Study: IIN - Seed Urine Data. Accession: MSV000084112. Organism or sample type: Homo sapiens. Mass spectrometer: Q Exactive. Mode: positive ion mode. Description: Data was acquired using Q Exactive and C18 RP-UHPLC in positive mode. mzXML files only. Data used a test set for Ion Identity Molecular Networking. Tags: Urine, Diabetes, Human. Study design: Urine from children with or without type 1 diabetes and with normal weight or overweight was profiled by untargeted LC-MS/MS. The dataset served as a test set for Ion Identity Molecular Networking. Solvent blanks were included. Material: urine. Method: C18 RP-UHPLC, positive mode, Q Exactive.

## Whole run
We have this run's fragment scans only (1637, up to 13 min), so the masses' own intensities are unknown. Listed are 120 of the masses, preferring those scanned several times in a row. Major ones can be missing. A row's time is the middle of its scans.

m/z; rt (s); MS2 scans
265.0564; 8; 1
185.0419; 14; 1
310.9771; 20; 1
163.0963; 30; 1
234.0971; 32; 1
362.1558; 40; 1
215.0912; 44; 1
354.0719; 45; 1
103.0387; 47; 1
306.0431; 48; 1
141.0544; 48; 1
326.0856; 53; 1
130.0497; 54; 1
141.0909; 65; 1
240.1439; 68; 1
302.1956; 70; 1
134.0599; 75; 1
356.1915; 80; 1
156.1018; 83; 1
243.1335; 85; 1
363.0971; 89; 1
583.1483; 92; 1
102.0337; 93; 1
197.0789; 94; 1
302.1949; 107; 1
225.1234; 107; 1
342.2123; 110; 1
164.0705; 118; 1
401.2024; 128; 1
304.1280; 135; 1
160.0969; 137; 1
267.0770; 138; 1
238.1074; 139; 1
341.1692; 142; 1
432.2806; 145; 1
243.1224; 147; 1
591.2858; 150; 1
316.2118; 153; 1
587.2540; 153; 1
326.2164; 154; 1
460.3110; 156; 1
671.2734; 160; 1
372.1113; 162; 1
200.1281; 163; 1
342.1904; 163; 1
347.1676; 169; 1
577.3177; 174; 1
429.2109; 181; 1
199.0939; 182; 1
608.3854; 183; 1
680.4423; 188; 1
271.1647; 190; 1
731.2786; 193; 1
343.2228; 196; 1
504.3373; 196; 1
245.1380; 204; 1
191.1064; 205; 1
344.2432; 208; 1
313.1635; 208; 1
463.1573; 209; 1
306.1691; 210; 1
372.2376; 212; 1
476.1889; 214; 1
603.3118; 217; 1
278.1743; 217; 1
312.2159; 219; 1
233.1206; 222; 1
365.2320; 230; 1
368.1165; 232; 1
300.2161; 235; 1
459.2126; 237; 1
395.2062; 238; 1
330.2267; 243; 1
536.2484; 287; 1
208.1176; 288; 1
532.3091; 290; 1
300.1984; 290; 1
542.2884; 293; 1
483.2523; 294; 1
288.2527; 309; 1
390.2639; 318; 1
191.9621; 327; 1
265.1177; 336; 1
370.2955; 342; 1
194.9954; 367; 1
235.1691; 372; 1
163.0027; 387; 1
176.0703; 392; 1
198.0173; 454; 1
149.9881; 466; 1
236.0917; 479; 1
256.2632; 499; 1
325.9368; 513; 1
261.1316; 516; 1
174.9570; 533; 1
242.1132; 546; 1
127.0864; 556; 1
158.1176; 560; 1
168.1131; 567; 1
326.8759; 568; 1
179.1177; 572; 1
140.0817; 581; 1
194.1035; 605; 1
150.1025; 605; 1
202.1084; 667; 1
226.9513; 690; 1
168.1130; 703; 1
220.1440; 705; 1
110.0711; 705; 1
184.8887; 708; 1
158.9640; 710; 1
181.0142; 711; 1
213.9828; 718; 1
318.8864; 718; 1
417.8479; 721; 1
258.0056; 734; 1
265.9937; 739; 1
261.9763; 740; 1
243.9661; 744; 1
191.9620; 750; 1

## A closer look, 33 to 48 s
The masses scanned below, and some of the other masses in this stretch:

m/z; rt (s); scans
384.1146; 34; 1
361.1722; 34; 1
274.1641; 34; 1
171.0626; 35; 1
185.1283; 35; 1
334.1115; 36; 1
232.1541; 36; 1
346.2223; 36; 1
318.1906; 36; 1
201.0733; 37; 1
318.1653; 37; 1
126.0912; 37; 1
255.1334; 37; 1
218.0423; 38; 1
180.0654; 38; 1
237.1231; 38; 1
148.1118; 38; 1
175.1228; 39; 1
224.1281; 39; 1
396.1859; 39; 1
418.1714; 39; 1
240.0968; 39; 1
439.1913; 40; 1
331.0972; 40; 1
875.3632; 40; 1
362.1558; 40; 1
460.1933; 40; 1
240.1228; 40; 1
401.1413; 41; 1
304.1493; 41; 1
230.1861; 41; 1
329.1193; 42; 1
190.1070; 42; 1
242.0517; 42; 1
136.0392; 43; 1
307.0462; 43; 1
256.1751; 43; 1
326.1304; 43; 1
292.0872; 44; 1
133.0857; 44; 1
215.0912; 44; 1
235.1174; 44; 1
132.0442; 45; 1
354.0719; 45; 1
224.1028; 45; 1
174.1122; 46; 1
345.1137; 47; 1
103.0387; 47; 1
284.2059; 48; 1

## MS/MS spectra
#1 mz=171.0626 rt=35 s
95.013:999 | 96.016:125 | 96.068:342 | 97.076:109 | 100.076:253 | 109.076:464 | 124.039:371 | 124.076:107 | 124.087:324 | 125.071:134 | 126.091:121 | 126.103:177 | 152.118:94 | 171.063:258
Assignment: Ion formula probably C6H12NaO4+. This scan alone may not settle the call.

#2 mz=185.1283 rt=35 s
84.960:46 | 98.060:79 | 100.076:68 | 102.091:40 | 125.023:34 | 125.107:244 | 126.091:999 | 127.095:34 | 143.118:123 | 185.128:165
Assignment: Ion formula C9H17N2O2+; adduct and structure open.
Annotated peaks:
m/z 185.128 C9H17N2O2+ (precursor)
m/z 143.118 C7H15N2O+ loss of C2H2O
m/z 126.091 C7H12NO+ loss of C2H5NO
m/z 125.107 C7H13N2+ loss of C2H4O2
m/z 100.076 C5H10NO+ loss of C4H7NO
m/z 98.060 C5H8NO+ loss of C4H9NO

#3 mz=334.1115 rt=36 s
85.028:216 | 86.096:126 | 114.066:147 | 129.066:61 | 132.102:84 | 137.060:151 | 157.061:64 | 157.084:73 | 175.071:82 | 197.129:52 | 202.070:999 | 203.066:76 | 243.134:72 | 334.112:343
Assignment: C12H17N5NaO5+; most likely C12H17N5O5 as [M+Na]+. No structure assigned.
Annotated peaks:
m/z 334.112 C12H17N5NaO5+ (precursor)
m/z 203.066 C7H11N2O5+
m/z 202.070 C7H9N5NaO+
m/z 197.129 C10H17N2O2+
m/z 175.071 C6H11N2O4+
m/z 157.084 C6H14NaO3+
m/z 157.061 C6H9N2O3+
m/z 137.060 C8H9O2+
m/z 132.102 C6H14NO2+
m/z 129.066 C5H9N2O2+
m/z 114.066 C4H8N3O+
m/z 86.096 C5H12N+
m/z 85.028 C4H5O2+
Candidates for C12H17N5O5 [M+Na]+, with the chance of each:
N2,N2-Dimethylguanosine, CN(C)c1nc2c(ncn2C2OC(CO)C(O)C2O)c(=O)[nH]1: 0.23
something else: 0.77

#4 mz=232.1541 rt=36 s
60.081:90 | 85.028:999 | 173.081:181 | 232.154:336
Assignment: Lipid CAR 4:0 (C11H21NO4, [M+H]+), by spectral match. Class: acylcarnitine.
Annotated peaks:
m/z 232.154 C11H22NO4+ (precursor)
m/z 173.081 C8H13O4+ loss of C3H9N
m/z 85.028 C4H5O2+
m/z 60.081 C3H10N+

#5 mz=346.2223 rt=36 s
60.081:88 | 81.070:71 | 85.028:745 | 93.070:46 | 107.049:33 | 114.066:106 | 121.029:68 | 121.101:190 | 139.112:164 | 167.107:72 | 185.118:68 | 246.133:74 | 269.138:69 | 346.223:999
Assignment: Fragments are those of a acylcarnitine. Mass fits CAR 10:1;O2, C17H31NO6, as [M+H]+. The places of the oxygens and of any double bond are not determined.
Annotated peaks:
m/z 346.223 C17H32NO6+ (precursor)
m/z 269.138 C14H21O5+
m/z 246.133 C11H20NO5+
m/z 185.118 C10H17O3+
m/z 167.107 C10H15O2+
m/z 139.112 C9H15O+
m/z 121.101 C9H13+
m/z 121.029 C7H5O2+
m/z 107.049 C7H7O+
m/z 93.070 C7H9+
m/z 85.028 C4H5O2+
m/z 81.070 C6H9+
m/z 60.081 C3H10N+

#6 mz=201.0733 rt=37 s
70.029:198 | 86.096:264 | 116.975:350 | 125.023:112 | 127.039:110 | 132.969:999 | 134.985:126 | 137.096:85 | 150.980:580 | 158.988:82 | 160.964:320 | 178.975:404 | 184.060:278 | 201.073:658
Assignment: Small ions: 127.039 C6H7O3+, 125.023 C6H5O3+, 70.029 C3H4NO+.

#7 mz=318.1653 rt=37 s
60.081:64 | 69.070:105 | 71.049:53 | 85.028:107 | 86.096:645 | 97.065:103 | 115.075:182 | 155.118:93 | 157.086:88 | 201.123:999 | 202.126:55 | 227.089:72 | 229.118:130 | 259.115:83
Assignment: C13H24N3O6+; most likely C13H23N3O6 as [M+H]+. No structure assigned.
Annotated peaks:
m/z 229.118 C10H17N2O4+ loss of C3H7NO2
m/z 201.123 C9H17N2O3+
m/z 157.086 C8H13O3+
m/z 155.118 C8H15N2O+
m/z 115.075 C6H11O2+
m/z 97.065 C6H9O+
m/z 86.096 C5H12N+
m/z 85.028 C4H5O2+
m/z 71.049 C4H7O+
m/z 69.070 C5H9+
m/z 60.081 C3H10N+

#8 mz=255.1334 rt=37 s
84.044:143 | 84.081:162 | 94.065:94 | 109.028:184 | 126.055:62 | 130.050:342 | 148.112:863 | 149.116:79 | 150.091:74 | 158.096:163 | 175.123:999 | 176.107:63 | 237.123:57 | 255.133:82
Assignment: C12H19N2O4+; most likely C12H18N2O4 as [M+H]+. No structure assigned. Class: Carboxylic acids and derivatives.
Annotated peaks:
m/z 255.133 C12H19N2O4+ (precursor)
m/z 237.123 C12H17N2O3+ loss of H2O
m/z 176.107 C11H14NO+ loss of CH5NO3
m/z 175.123 C11H15N2+ loss of CH4O4
m/z 158.096 C11H12N+
m/z 150.091 C9H12NO+
m/z 148.112 C10H14N+
m/z 130.050 C5H8NO3+
m/z 126.055 C6H8NO2+
m/z 109.028 C6H5O2+
m/z 94.065 C6H8N+
m/z 84.081 C5H10N+
m/z 84.044 C4H6NO+
Candidates for C12H18N2O4 [M+H]+, with the chance of each:
pyrraline, NC(CCCCn1c(C=O)ccc1CO)C(=O)O: 0.21
CCC=CC=CC(=O)NC(CCC(N)=O)C(=O)O (in silico): 0.03
something else: 0.76

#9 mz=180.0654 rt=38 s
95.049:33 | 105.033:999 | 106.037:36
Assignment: Ion formula C9H10NO3+; adduct and structure open. Class: Benzene and substituted derivatives.
Annotated peaks:
m/z 105.033 C7H5O+ loss of C2H5NO2

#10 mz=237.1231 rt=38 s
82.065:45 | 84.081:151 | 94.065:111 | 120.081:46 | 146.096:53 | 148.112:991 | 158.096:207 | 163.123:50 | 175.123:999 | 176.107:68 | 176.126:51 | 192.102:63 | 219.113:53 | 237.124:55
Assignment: Comes out with scan 8, and together they fit one molecule, C12H18N2O4, as [M+H]+ there and [M+H-H2O]+ here. That would make the ion C12H17N2O3+.
Annotated peaks:
m/z 237.124 C12H17N2O3+ (precursor)
m/z 219.113 C12H15N2O2+ loss of H2O
m/z 192.102 C11H14NO2+ loss of CH3NO
m/z 176.107 C11H14NO+ loss of CH3NO2
m/z 175.123 C11H15N2+ loss of CH2O3
m/z 163.123 C10H15N2+ loss of C2H2O3
m/z 158.096 C11H12N+ loss of CH5NO3
m/z 148.112 C10H14N+ loss of C2H3NO3
m/z 146.096 C10H12N+ loss of C2H5NO3
m/z 120.081 C8H10N+
m/z 94.065 C6H8N+
m/z 84.081 C5H10N+
m/z 82.065 C5H8N+
Candidates for C12H18N2O4 [M+H-H2O]+, with the chance of each:
pyrraline, NC(CCCCn1c(C=O)ccc1CO)C(=O)O: 0.25
something else: 0.75

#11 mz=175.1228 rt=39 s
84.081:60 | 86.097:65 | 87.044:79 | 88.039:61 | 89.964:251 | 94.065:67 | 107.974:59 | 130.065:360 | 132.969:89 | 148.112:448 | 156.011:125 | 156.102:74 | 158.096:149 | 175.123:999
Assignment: Ion formula C11H15N2+; adduct and structure open. May be an in-source fragment.
Annotated peaks:
m/z 175.123 C11H15N2+ (precursor)
m/z 158.096 C11H12N+ loss of NH3
m/z 148.112 C10H14N+ loss of HCN
m/z 130.065 C9H8N+ loss of C2H7N
m/z 94.065 C6H8N+ loss of C5H7N
m/z 86.097 C5H12N+ loss of C6H3N
m/z 84.081 C5H10N+ loss of C6H5N

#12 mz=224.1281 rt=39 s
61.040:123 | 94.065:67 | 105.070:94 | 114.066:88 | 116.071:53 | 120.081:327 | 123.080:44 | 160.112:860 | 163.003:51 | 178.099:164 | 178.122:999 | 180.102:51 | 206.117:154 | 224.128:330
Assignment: Ion formula C12H18NO3+; adduct and structure open. Class: Carboxylic acids and derivatives.
Annotated peaks:
m/z 224.128 C12H18NO3+ (precursor)
m/z 206.117 C12H16NO2+ loss of H2O
m/z 178.122 C11H16NO+ loss of CH2O2
m/z 178.099 C11H14O2+•
m/z 160.112 C11H14N+ loss of CH2O2 + H2O
m/z 123.080 C8H11O+
m/z 120.081 C8H10N+
m/z 116.071 C5H10NO2+
m/z 105.070 C8H9+
m/z 94.065 C6H8N+

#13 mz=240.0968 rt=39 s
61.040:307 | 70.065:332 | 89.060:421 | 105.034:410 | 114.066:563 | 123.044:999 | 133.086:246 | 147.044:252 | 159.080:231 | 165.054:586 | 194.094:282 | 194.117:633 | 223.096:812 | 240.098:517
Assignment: Ion formula probably C10H14N3O4+. This spectrum alone may not be enough to confirm it.
Annotated peaks:
m/z 240.098 C10H14N3O4+ (precursor)
m/z 223.096 C10H13N3O3+•
m/z 165.054 C9H9O3+ loss of CH5N3O
m/z 159.080 C9H9N3+•
m/z 147.044 C9H7O2+ loss of CH7N3O2
m/z 123.044 C7H7O2+
m/z 114.066 C4H8N3O+
m/z 105.034 C7H5O+
m/z 89.060 C4H9O2+
m/z 70.065 C4H8N+

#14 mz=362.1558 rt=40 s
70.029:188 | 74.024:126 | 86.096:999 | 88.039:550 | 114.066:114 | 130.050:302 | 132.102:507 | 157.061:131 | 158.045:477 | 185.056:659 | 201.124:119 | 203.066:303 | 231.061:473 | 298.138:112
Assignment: C14H24N3O8+; most likely C14H23N3O8 as [M+H]+. No structure assigned.
Annotated peaks:
m/z 298.138 C13H20N3O5+ loss of CH2O2 + H2O
m/z 231.061 C8H11N2O6+
m/z 203.066 C7H11N2O5+
m/z 201.124 C9H17N2O3+
m/z 185.056 C7H9N2O4+
m/z 158.045 C6H8NO4+
m/z 157.061 C6H9N2O3+
m/z 132.102 C6H14NO2+
m/z 130.050 C5H8NO3+
m/z 114.066 C4H8N3O+
m/z 88.039 C3H6NO2+
m/z 86.096 C5H12N+
m/z 74.024 C2H4NO2+
m/z 70.029 C3H4NO+
Candidates for C14H23N3O8 [M+H]+, with the chance of each:
Asp-Asp-Ile, CCC(C)C(NC(=O)C(CC(=O)O)NC(=O)C(N)CC(=O)O)C(=O)O: 0.12
Asp-Asp-Leu, CC(C)CC(NC(=O)C(CC(=O)O)NC(=O)C(N)CC(=O)O)C(=O)O: 0.11
something else: 0.77

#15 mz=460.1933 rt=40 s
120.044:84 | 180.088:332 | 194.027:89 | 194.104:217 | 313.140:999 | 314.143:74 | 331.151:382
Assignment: Best structure, with high confidence: 5-methyltetrahydrofolic acid, CN1c2c(nc(N)[nH]c2=O)NCC1CNc1ccc(C(=O)NC(CCC(=O)O)C(=O)O)cc1 (C20H25N7O6, [M+H]+). Class: Pteridines and derivatives.
Annotated peaks:
m/z 331.151 C15H19N6O3+
m/z 194.104 C8H12N5O+ from *CC1CNc2nc(N)[nH]c(=O)c2N1C
m/z 180.088 C7H10N5O+ from *C1CNc2nc(N)[nH]c(=O)c2N1C
m/z 120.044 C7H6NO+
Candidates for C20H25N7O6 [M+H]+, with the chance of each:
5-methyltetrahydrofolic acid, CN1c2c(nc(N)[nH]c2=O)NCC1CNc1ccc(C(=O)NC(CCC(=O)O)C(=O)O)cc1: 0.92
something else: 0.08

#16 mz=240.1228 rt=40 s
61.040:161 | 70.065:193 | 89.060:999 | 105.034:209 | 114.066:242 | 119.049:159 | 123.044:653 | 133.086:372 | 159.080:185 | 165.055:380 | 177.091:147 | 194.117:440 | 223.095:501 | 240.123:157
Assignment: Ion formula C12H18NO4+; adduct and structure open. Class: Carboxylic acids and derivatives.
Annotated peaks:
m/z 240.123 C12H18NO4+ (precursor)
m/z 223.095 C12H15O4+ loss of NH3
m/z 194.117 C11H16NO2+ loss of CH2O2
m/z 177.091 C11H13O2+ loss of CH5NO2
m/z 165.055 C9H9O3+ loss of C3H9NO
m/z 159.080 C11H11O+
m/z 133.086 C6H13O3+
m/z 123.044 C7H7O2+
m/z 119.049 C8H7O+
m/z 105.034 C7H5O+
m/z 89.060 C4H9O2+
m/z 70.065 C4H8N+

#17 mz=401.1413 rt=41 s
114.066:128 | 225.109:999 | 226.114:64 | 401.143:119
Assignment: C16H26NaO10+; most likely C16H26O10 as [M+Na]+. No structure assigned.
Annotated peaks:
m/z 401.143 C16H26NaO10+ (precursor)
m/z 225.109 C10H18NaO4+

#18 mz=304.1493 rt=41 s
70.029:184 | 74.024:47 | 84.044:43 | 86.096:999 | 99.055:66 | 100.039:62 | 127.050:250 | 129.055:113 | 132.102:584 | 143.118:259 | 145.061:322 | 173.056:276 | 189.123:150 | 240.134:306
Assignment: C12H22N3O6+; most likely C12H21N3O6 as [M+H]+. No structure assigned. Class: Polypeptides.
Annotated peaks:
m/z 240.134 C11H18N3O3+ loss of CH2O2 + H2O
m/z 189.123 C8H17N2O3+
m/z 173.056 C6H9N2O4+
m/z 145.061 C5H9N2O3+
m/z 143.118 C7H15N2O+
m/z 132.102 C6H14NO2+
m/z 129.055 C6H9O3+
m/z 127.050 C5H7N2O2+
m/z 100.039 C4H6NO2+
m/z 99.055 C4H7N2O+
m/z 86.096 C5H12N+
m/z 84.044 C4H6NO+
m/z 74.024 C2H4NO2+
m/z 70.029 C3H4NO+
Candidates for C12H21N3O6 [M+H]+, with the chance of each:
Asp-Gly-Leu, CC(C)CC(NC(=O)CNC(=O)C(N)CC(=O)O)C(=O)O: 0.16
Asp-Gly-Ile, CCC(C)C(NC(=O)CNC(=O)C(N)CC(=O)O)C(=O)O: 0.09
something else: 0.75

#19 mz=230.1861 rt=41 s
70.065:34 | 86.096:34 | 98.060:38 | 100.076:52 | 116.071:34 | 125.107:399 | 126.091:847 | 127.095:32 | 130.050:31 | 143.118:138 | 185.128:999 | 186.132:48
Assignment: Ion formula C11H24N3O2+; adduct and structure open. Class: Carboxylic acids and derivatives.
Annotated peaks:
m/z 185.128 C9H17N2O2+ loss of C2H7N
m/z 143.118 C7H15N2O+ loss of C4H9NO
m/z 126.091 C7H12NO+
m/z 125.107 C7H13N2+
m/z 100.076 C5H10NO+

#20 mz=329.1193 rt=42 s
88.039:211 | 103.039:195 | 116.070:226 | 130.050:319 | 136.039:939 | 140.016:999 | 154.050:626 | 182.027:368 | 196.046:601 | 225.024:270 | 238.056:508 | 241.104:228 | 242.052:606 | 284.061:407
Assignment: Mass differences fit C2H7N to 284.061, C3H9NO2 to 238.056. Small ions: 130.050 C5H8NO3+, 116.070 C5H10NO2+, 103.039 C4H7O3+, 88.039 C3H6NO2+. Formula candidates: C11H25N2O5S2+ 0.17.

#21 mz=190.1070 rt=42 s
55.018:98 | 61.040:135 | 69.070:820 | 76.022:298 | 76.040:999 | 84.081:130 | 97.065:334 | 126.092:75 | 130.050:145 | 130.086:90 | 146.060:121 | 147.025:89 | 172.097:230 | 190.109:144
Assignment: Ion formula C8H16NO4+; adduct and structure open. Class: Carboxylic acids and derivatives.
Annotated peaks:
m/z 190.109 C8H16NO4+ (precursor)
m/z 172.097 C8H14NO3+ loss of H2O
m/z 130.086 C6H12NO2+ loss of C2H4O2
m/z 130.050 C5H8NO3+ loss of C3H8O
m/z 126.092 C7H12NO+ loss of CH2O2 + H2O
m/z 97.065 C6H9O+ loss of C2H7NO3
m/z 84.081 C5H10N+
m/z 76.040 C2H6NO2+
m/z 69.070 C5H9+
m/z 55.018 C3H3O+

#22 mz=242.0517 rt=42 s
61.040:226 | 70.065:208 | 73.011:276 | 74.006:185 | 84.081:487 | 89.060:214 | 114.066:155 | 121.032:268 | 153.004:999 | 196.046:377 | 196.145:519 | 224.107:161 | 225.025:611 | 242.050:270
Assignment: C7H16NO4S2+; most likely C7H15NO4S2 as [M+H]+. No structure assigned. Class: Carboxylic acids and derivatives.
Annotated peaks:
m/z 242.050 C7H16NO4S2+ (precursor)
m/z 225.025 C7H13O4S2+ loss of NH3
m/z 196.046 C6H14NO2S2+ loss of CH2O2
m/z 153.004 C4H9O2S2+ loss of C3H7NO2
m/z 121.032 C4H9O2S+
m/z 89.060 C4H9O2+
m/z 84.081 C5H10N+
m/z 74.006 C2H4NS+
m/z 73.011 C3H5S+
m/z 70.065 C4H8N+
Candidates for C7H15NO4S2 [M+H]+, with the chance of each:
2-amino-3-(3-methylsulfonylpropylsulfanyl)propanoic acid, CS(=O)(=O)CCCSCC(N)C(=O)O (in silico): 0.13
something else: 0.87

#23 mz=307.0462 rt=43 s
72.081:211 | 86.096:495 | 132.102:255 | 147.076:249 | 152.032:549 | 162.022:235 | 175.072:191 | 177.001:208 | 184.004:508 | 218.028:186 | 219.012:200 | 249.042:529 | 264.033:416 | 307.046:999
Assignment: Small ions: 86.096 C5H12N+, 72.081 C4H10N+. Often a marker: 86.096 (leucine or isoleucine immonium); isomers are possible.

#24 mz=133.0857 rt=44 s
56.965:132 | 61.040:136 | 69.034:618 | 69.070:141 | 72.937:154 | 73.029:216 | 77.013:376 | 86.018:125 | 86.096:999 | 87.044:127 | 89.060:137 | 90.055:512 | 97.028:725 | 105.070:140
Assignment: Mass differences fit C2H6O to 87.044, CH2O2 + H2O to 69.070. Small ions: 90.055 C3H8NO2+, 89.060 C4H9O2+, 87.044 C4H7O2+, 73.029 C3H5O2+, 69.070 C5H9+.

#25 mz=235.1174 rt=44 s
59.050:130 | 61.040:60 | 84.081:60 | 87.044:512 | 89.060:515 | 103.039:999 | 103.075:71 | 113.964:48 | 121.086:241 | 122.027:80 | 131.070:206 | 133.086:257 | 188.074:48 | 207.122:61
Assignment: C10H19O6+; most likely C10H18O6 as [M+H]+. No structure assigned.
Annotated peaks:
m/z 207.122 C9H19O5+ loss of CO
m/z 133.086 C6H13O3+
m/z 131.070 C6H11O3+
m/z 121.086 C5H13O3+
m/z 103.075 C5H11O2+
m/z 103.039 C4H7O3+
m/z 89.060 C4H9O2+
m/z 87.044 C4H7O2+
m/z 59.050 C3H7O+
Candidates, with the chance of each:
O=C1COCCOCCOCCOCCO1 as [M+H]+ (in silico): 0.12
O=C(CO)OCCOCCOCCOCCO as [M+H-H2O]+: 0.05
something else: 0.83

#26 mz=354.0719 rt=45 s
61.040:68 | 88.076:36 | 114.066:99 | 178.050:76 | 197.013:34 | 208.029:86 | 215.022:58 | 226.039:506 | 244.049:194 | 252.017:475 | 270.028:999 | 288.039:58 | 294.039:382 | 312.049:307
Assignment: Small ions: 114.066 C4H8N3O+. Formula candidates: C9H18N5O6P2+ 0.11.

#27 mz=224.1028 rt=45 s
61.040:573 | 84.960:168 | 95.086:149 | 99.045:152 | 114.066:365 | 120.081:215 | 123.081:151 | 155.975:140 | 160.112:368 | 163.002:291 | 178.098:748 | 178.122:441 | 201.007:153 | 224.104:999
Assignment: C10H14N3O3+; most likely C10H13N3O3 as [M+H]+. No structure assigned.
Annotated peaks:
m/z 224.104 C10H14N3O3+ (precursor)
m/z 178.098 C9H12N3O+ loss of CH2O2
m/z 123.081 C8H11O+
m/z 120.081 C8H10N+
m/z 114.066 C4H8N3O+
m/z 99.045 C5H7O2+
m/z 95.086 C7H11+
Candidates for C10H13N3O3 [M+H]+, with the chance of each:
N-amidino-tyrosine, N=C(N)NC(Cc1ccc(O)cc1)C(=O)O: 0.13
something else: 0.87

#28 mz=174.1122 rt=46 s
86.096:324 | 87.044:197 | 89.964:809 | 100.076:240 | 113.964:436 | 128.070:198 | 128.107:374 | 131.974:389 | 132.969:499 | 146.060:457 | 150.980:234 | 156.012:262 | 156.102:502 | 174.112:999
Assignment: C8H16NO3+; most likely C8H15NO3 as [M+H]+. No structure assigned.

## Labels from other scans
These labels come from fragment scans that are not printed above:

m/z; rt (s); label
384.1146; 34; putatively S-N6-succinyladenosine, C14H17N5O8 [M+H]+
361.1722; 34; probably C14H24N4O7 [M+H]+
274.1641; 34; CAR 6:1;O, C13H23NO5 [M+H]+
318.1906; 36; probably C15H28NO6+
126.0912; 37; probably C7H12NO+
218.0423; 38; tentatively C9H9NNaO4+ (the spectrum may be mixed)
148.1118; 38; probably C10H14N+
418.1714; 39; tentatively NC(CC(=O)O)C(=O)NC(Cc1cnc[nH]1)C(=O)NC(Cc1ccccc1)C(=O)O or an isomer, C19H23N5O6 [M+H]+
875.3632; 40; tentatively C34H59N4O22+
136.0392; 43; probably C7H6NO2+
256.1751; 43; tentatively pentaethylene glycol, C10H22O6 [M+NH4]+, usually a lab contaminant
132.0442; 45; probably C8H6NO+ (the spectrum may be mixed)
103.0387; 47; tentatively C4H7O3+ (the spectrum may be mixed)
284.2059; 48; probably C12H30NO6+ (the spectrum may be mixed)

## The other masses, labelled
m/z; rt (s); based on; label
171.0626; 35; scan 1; tentatively C6H12NaO4+
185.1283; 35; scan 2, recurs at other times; C9H17N2O2+ (perhaps background, or a peak's tail)
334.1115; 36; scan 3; probably C12H17N5O5 [M+Na]+
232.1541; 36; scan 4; putatively CAR 4:0, C11H21NO4 [M+H]+
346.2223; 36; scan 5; CAR 10:1;O2, C17H31NO6 [M+H]+
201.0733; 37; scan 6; unknown
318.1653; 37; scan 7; probably C13H23N3O6 [M+H]+
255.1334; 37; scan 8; probably C12H18N2O4 [M+H]+
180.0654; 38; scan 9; C9H10NO3+
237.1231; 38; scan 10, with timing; probably [M+H-H2O]+ of the molecule that gives 255.1334 (C12H18N2O4)
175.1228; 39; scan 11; C11H15N2+
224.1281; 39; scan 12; C12H18NO3+
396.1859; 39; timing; probably [M+NH4]+ of the molecule that gives 401.1413 (C16H26O10)
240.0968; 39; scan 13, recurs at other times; tentatively C10H14N3O4+ (perhaps background, or a peak's tail)
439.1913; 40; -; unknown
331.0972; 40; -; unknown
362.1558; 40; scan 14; probably C14H23N3O8 [M+H]+
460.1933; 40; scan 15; 5-methyltetrahydrofolic acid, C20H25N7O6 [M+H]+
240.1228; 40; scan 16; C12H18NO4+
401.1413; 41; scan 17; probably C16H26O10 [M+Na]+
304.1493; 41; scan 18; probably C12H21N3O6 [M+H]+
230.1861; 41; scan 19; C11H24N3O2+
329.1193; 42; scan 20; unknown
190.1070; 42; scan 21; C8H16NO4+
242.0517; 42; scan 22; probably C7H15NO4S2 [M+H]+
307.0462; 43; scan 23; unknown
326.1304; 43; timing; probably [M+Na]+ of the molecule that gives 304.1493 (C12H21N3O6)
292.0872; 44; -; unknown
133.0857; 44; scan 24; unknown
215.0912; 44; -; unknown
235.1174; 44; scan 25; probably C10H18O6 [M+H]+
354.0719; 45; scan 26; unknown
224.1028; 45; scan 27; probably C10H13N3O3 [M+H]+
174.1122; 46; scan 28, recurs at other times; probably C8H15NO3 [M+H]+ (perhaps background, or a peak's tail)
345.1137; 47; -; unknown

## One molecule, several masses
- At 37 s, 2 masses probably come from one molecule, C12H18N2O4: 255.1334 [M+H]+ and 237.1231 [M+H-H2O]+.
- At 41 s, 2 masses probably come from one molecule, C16H26O10: 401.1413 [M+Na]+ and 396.1859 [M+NH4]+.
- At 41 s, 2 masses probably come from one molecule, C12H21N3O6: 304.1493 [M+H]+ and 326.1304 [M+Na]+.